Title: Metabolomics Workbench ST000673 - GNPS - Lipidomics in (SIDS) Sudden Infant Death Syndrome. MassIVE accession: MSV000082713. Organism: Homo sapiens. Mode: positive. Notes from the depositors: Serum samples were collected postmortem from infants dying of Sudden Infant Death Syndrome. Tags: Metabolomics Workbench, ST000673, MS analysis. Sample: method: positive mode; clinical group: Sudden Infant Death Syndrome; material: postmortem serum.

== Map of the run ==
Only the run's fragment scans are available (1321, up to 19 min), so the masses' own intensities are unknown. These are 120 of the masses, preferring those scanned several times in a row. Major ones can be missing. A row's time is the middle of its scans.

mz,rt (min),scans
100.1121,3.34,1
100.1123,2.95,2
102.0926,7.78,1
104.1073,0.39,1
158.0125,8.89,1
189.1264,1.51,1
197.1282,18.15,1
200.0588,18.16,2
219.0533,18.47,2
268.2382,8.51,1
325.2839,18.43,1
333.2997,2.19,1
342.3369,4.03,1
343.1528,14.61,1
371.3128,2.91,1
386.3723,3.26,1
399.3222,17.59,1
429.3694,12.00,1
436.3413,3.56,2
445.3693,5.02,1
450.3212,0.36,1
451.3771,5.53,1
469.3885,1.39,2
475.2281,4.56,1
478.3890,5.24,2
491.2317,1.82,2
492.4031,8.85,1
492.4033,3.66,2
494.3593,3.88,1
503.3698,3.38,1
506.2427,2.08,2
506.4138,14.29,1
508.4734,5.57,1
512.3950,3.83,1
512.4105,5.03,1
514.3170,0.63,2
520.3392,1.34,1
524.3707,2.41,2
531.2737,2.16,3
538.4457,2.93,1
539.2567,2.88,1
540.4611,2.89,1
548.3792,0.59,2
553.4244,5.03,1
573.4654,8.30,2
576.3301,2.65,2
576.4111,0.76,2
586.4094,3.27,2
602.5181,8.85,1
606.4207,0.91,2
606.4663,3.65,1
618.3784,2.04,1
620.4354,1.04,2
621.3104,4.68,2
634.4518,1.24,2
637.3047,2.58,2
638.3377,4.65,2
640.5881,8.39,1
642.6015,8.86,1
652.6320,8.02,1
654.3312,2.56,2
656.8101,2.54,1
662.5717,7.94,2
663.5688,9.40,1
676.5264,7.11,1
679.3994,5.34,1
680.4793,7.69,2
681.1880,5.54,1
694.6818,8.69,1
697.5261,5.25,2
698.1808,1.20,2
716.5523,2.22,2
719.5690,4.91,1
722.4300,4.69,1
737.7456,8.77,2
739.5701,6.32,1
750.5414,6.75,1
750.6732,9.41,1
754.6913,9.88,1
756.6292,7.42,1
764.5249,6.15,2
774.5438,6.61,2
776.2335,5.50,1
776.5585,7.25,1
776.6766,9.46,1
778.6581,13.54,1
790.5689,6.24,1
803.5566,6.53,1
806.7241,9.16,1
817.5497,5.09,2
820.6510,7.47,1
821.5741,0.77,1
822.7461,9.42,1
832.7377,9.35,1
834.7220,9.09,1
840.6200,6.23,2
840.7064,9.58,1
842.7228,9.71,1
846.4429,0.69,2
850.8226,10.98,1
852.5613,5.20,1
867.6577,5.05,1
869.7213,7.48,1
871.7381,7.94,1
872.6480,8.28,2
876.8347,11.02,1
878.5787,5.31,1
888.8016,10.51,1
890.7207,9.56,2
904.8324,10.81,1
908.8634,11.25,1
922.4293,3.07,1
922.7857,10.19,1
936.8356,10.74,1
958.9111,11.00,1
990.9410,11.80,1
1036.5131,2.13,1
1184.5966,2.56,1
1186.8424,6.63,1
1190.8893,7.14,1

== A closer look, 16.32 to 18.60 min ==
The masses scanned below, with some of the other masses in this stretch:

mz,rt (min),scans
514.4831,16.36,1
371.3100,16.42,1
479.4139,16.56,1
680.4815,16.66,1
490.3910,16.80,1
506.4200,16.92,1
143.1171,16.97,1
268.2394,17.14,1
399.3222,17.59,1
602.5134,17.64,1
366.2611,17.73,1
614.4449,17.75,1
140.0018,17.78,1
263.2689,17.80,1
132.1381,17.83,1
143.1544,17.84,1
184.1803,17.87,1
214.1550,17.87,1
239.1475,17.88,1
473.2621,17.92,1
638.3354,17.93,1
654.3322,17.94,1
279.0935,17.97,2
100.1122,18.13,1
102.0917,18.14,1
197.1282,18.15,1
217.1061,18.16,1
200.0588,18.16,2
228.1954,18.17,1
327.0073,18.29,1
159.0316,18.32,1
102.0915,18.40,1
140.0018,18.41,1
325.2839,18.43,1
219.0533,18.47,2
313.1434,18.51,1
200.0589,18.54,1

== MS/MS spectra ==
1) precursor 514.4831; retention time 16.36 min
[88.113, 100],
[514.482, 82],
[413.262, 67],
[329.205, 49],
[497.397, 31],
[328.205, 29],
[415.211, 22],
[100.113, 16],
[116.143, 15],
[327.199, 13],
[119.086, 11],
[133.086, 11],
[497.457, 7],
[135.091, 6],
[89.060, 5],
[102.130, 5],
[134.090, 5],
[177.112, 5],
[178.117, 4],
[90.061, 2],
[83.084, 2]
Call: Fragments with one fitting formula: 135.091 C8H11N2+, 133.086 C6H13O3+, 119.086 C9H11+, 116.143 C7H18N+, 89.060 C4H9O2+.

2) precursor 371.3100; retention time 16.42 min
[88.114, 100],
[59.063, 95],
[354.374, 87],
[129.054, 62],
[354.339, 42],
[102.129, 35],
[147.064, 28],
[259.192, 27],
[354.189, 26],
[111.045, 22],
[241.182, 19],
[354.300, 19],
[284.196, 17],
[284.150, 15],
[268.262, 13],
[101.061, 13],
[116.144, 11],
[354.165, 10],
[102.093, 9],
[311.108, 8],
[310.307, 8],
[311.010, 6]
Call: Fragments with one fitting formula: 111.045 C6H7O2+.

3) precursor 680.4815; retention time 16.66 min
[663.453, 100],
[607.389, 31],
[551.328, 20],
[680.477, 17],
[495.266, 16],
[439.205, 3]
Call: Likely Tris(2,4-di-tert-butylphenyl)phosphate, CC(C)(C)c1ccc(OP(=O)(Oc2ccc(C(C)(C)C)cc2C(C)(C)C)Oc2ccc(C(C)(C)C)cc2C(C)(C)C)c(C(C)(C)C)c1 or a close isomer (C42H63O4P, [M+NH4]+). Estimated probability 0.75. Likely class: Organic phosphoric acids and derivatives.
Peaks:
- m/z 680.477 C42H67NO4P+ precursor
- m/z 663.453 C42H64O4P+
- m/z 607.389 C38H56O4P+
- m/z 551.328 C34H48O4P+
- m/z 495.266 C30H40O4P+
Structure candidates for C42H63O4P [M+NH4]+, most likely first:
- Tris(2,4-di-tert-butylphenyl)phosphate, CC(C)(C)c1ccc(OP(=O)(Oc2ccc(C(C)(C)C)cc2C(C)(C)C)Oc2ccc(C(C)(C)C)cc2C(C)(C)C)c(C(C)(C)C)c1, p=0.36
- not listed, p=0.64

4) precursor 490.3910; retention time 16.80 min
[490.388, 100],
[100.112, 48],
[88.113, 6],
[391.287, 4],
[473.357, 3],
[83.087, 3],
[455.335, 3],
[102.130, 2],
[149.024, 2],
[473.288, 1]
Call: C30H52NO4+; most likely C30H51NO4 as [M+H]+. No structure assigned. Estimated probability 0.86.
Peaks:
- m/z 490.388 C30H52NO4+ precursor
- m/z 100.112 C6H14N+
- m/z 88.113 C5H14N+

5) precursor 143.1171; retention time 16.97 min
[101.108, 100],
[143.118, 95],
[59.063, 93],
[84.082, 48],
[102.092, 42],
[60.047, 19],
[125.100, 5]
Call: Ion formula probably C7H15N2O+. This spectrum alone may not be enough to confirm it.

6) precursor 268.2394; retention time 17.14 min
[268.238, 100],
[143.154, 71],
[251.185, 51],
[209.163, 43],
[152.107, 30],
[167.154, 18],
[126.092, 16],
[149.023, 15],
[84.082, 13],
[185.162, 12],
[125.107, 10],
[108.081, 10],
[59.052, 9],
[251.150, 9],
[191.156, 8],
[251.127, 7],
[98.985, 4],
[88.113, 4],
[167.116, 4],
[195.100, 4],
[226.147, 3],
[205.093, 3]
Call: Fragments with one fitting formula: 167.154 C10H19N2+, 143.154 C8H19N2+, 126.092 C7H12NO+, 125.107 C7H13N2+, 108.081 C7H10N+.

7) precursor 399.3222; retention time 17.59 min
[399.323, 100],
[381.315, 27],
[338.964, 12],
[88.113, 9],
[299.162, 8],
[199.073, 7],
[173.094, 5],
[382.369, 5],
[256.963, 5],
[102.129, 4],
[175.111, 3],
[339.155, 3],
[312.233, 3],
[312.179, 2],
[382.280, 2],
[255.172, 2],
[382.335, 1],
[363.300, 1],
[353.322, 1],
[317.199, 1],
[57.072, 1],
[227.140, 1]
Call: Fragments with one fitting formula: 102.129 C6H16N+, 88.113 C5H14N+.

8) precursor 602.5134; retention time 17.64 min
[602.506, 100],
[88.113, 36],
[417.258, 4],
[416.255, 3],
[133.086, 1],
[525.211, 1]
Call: Ranked ion formulas (unconfirmed): C38H68NO4+, score 0.46. Fragments with one fitting formula: 88.113 C5H14N+.

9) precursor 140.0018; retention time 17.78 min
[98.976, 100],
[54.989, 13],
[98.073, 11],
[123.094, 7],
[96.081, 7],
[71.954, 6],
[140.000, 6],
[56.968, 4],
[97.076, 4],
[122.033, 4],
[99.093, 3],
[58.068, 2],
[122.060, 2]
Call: Reads as inorganic or metal-containing ion. Estimated probability 0.80.

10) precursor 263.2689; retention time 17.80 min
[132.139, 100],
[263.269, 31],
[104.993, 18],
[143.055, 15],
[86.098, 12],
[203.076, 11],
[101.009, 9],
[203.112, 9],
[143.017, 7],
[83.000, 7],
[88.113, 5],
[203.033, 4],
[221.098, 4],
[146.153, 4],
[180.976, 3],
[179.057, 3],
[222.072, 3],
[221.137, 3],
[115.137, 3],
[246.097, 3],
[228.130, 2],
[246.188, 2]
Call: Ion formula probably C14H35N2O2+. Another ion of the same compound would help confirm this. Estimated probability 0.81.
Peaks:
- m/z 263.269 C14H35N2O2+ precursor
- m/z 132.139 C7H18NO+
- m/z 88.113 C5H14N+

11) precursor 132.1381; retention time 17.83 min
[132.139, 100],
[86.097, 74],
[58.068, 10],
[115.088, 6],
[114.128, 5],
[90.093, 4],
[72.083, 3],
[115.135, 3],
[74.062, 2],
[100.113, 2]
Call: Ion formula C7H18NO+; adduct and structure open. A better scan would help confirm this.

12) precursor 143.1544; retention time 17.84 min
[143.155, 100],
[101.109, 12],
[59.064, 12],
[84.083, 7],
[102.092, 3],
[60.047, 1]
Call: Ion formula probably C8H19N2+. This spectrum alone may not be enough to confirm it.

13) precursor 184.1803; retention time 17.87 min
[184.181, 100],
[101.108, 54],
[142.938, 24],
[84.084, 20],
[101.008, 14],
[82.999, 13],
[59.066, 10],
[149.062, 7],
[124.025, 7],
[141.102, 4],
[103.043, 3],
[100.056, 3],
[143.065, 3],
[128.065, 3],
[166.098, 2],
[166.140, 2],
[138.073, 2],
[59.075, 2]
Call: Ion formula probably C10H22N3+. Another ion of the same compound would help confirm this.

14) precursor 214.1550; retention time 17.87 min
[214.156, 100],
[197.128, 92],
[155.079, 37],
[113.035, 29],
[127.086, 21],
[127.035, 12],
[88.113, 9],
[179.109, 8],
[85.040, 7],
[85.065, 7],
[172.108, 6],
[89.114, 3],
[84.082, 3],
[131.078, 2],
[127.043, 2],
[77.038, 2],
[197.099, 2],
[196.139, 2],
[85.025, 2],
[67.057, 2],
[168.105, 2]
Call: Ion formula probably C10H20N3O2+. Estimated probability 0.74.
Peaks:
- m/z 214.156 C10H20N3O2+ precursor
- m/z 197.128 C10H17N2O2+
- m/z 172.108 C7H14N3O2+
- m/z 127.086 C6H11N2O+
- m/z 113.035 C4H5N2O2+
- m/z 88.113 C5H14N+
- m/z 85.065 C5H9O+
- m/z 85.040 C3H5N2O+

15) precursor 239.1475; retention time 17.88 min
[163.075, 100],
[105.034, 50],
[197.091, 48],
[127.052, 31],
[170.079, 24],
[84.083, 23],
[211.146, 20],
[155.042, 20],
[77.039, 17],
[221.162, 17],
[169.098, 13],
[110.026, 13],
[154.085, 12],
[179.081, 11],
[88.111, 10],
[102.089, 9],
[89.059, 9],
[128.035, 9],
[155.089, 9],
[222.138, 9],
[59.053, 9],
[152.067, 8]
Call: Fragments with one fitting formula: 89.059 C4H9O2+, 77.039 C6H5+.

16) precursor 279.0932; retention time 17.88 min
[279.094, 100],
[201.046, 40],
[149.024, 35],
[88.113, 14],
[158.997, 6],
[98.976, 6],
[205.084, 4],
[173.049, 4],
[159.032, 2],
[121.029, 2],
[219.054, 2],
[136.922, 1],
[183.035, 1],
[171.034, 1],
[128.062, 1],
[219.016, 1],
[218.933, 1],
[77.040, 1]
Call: Likely Triphenylphosphine oxide, O=P(c1ccccc1)(c1ccccc1)c1ccccc1 or a close isomer (C18H15OP, [M+H]+).

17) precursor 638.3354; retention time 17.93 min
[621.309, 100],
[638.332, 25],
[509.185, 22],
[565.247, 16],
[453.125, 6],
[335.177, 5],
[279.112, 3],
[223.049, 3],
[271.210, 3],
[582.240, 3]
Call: Ion formula probably C33H54NO7P2+. Estimated probability 0.59.
Peaks:
- m/z 638.332 C33H54NO7P2+ precursor
- m/z 621.309 C33H51O7P2+
- m/z 565.247 C29H43O7P2+
- m/z 509.185 C25H35O7P2+
- m/z 453.125 C21H27O7P2+
Structure candidates for C33H50O7P2 [M+NH4]+, most likely first:
- CC(C)(C)c1ccc(OP2OCC3(CO2)COP(=O)(Oc2ccc(C(C)(C)C)cc2C(C)(C)C)OC3)c(C(C)(C)C)c1, p=0.22
- not listed, p=0.78

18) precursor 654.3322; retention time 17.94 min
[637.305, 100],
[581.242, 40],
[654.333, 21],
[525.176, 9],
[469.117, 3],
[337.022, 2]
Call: Tentatively CC(C)(C)c1ccc(OP2(=O)OCC3(CO2)COP(=O)(Oc2ccc(C(C)(C)C)cc2C(C)(C)C)OC3)c(C(C)(C)C)c1 or a related isomer (C33H50O8P2, [M+NH4]+). Estimated probability 0.51.
Peaks:
- m/z 654.333 C33H54NO8P2+ precursor
- m/z 637.305 C33H51O8P2+
- m/z 581.242 C29H43O8P2+
Structure candidates for C33H50O8P2 [M+NH4]+, most likely first:
- CC(C)(C)c1ccc(OP2(=O)OCC3(CO2)COP(=O)(Oc2ccc(C(C)(C)C)cc2C(C)(C)C)OC3)c(C(C)(C)C)c1, p=0.37
- not listed, p=0.63

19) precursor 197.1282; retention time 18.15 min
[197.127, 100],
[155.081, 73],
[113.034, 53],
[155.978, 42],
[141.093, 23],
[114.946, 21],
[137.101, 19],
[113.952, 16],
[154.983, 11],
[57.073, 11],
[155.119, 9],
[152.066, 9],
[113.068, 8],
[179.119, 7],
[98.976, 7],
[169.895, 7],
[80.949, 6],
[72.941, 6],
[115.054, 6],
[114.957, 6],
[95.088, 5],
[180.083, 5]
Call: Losses from the precursor: C3H6 to 155.081. Fragments with one fitting formula: 113.034 C4H5N2O2+.

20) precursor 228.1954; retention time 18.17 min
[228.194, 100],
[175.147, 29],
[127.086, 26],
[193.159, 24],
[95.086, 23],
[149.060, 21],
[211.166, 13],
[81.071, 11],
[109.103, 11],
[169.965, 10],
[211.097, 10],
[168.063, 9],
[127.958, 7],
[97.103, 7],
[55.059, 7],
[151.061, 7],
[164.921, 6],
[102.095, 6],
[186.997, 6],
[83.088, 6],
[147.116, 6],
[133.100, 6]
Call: Ion formula C13H26NO2+; adduct and structure open. A better scan would help confirm this.

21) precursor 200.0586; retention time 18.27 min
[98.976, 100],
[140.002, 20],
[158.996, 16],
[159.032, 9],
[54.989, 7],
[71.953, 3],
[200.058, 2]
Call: Probably not a sample metabolite as such: calcium adduct ion, CaC7H14NO3+. Estimated probability 0.58.

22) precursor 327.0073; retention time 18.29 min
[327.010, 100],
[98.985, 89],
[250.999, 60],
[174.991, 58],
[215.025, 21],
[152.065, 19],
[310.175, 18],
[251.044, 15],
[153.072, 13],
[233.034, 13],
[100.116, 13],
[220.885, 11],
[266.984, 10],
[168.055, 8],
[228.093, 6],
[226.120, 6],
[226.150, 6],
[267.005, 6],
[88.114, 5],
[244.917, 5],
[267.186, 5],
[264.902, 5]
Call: Ion formula probably C9H19Cl3O4P+. A better scan would help confirm this.

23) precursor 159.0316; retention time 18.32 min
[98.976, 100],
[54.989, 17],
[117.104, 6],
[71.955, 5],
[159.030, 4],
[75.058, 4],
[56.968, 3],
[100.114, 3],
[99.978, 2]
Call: Reads as inorganic or metal-containing ion. Estimated probability 0.80.

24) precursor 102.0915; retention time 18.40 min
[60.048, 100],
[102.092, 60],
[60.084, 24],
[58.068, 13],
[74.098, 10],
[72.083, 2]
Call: Ion formula probably C5H12NO+.

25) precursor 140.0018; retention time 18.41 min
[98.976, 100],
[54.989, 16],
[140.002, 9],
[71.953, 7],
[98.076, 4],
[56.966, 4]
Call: Reads as inorganic or metal-containing ion. Estimated probability 0.80.

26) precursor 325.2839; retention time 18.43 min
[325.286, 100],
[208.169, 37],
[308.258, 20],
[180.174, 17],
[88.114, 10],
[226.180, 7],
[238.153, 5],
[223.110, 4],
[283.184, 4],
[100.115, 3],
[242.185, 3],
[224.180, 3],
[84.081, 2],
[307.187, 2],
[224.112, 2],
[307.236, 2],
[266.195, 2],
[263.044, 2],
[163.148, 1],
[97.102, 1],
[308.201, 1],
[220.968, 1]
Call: Ion formula probably C19H37N2O2+. A better scan would help confirm this. Estimated probability 0.78.
Peaks:
- m/z 325.286 C19H37N2O2+ precursor
- m/z 308.258 C19H34NO2+
- m/z 226.180 C13H24NO2+
- m/z 208.169 C13H22NO+
- m/z 180.174 C12H22N+
- m/z 84.081 C5H10N+
Structure candidates for C19H36N2O2 [M+H]+, most likely first:
- O=C1CCCCCCCCCCCC(=O)NCCCCCCN1 (in silico), p=0.15
- not listed, p=0.85

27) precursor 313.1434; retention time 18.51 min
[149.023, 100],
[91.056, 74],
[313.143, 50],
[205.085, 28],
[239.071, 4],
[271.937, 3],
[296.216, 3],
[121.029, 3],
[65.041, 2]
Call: Tentatively Benzyl butyl phthalate, CCCCOC(=O)c1ccccc1C(=O)OCc1ccccc1 or a related isomer (C19H20O4, [M+H]+). This spectrum alone may not be enough to confirm it. Estimated probability 0.55.
Peaks:
- m/z 313.143 C19H21O4+ precursor
- m/z 205.085 C12H13O3+
- m/z 149.023 C8H5O3+

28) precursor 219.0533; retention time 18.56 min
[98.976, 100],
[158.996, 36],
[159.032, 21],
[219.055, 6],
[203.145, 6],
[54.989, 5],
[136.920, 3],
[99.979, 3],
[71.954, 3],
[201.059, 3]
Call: Reads as metal adduct ion. Estimated probability 0.60.

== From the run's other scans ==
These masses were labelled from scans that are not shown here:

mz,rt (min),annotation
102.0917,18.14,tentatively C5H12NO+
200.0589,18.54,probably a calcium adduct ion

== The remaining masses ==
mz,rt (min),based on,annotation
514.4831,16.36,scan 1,no label
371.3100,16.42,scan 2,no label
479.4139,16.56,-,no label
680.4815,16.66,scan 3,"likely Tris(2,4-di-tert-butylphenyl)phosphate or an isomer, C42H63O4P [M+NH4]+, usually a lab contaminant"
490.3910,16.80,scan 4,probably C30H51NO4 [M+H]+
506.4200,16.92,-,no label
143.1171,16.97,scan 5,tentatively C7H15N2O+
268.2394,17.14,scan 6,no label
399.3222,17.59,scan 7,no label
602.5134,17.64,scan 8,no label
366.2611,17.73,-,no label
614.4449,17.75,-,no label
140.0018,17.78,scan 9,probably an inorganic or metal-containing ion
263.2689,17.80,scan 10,tentatively C14H35N2O2+
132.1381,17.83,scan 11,probably C7H18NO+
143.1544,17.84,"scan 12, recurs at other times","tentatively C8H19N2+ (perhaps background, or a peak's tail)"
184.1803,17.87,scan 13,tentatively C10H22N3+
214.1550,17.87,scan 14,tentatively C10H20N3O2+
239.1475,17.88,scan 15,no label
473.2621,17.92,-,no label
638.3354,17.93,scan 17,tentatively C33H54NO7P2+
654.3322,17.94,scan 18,"tentatively CC(C)(C)c1ccc(OP2(=O)OCC3(CO2)COP(=O)(Oc2ccc(C(C)(C)C)cc2C(C)(C)C)OC3)c(C(C)(C)C)c1 or an isomer, C33H50O8P2 [M+NH4]+, usually a lab contaminant"
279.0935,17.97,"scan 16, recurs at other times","likely Triphenylphosphine oxide or an isomer, C18H15OP [M+H]+, usually a lab contaminant (perhaps background, or a peak's tail)"
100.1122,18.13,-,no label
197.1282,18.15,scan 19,no label
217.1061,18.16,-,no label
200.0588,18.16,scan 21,probably a calcium adduct ion
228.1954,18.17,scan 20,probably C13H26NO2+
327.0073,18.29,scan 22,tentatively C9H19Cl3O4P+
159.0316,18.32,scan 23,probably an inorganic or metal-containing ion
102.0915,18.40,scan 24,tentatively C5H12NO+
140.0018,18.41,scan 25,probably an inorganic or metal-containing ion
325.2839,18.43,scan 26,tentatively C19H37N2O2+
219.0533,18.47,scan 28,probably a metal adduct ion
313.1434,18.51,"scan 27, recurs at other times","tentatively Benzyl butyl phthalate or an isomer, C19H20O4 [M+H]+, usually a lab contaminant (perhaps background, or a peak's tail)"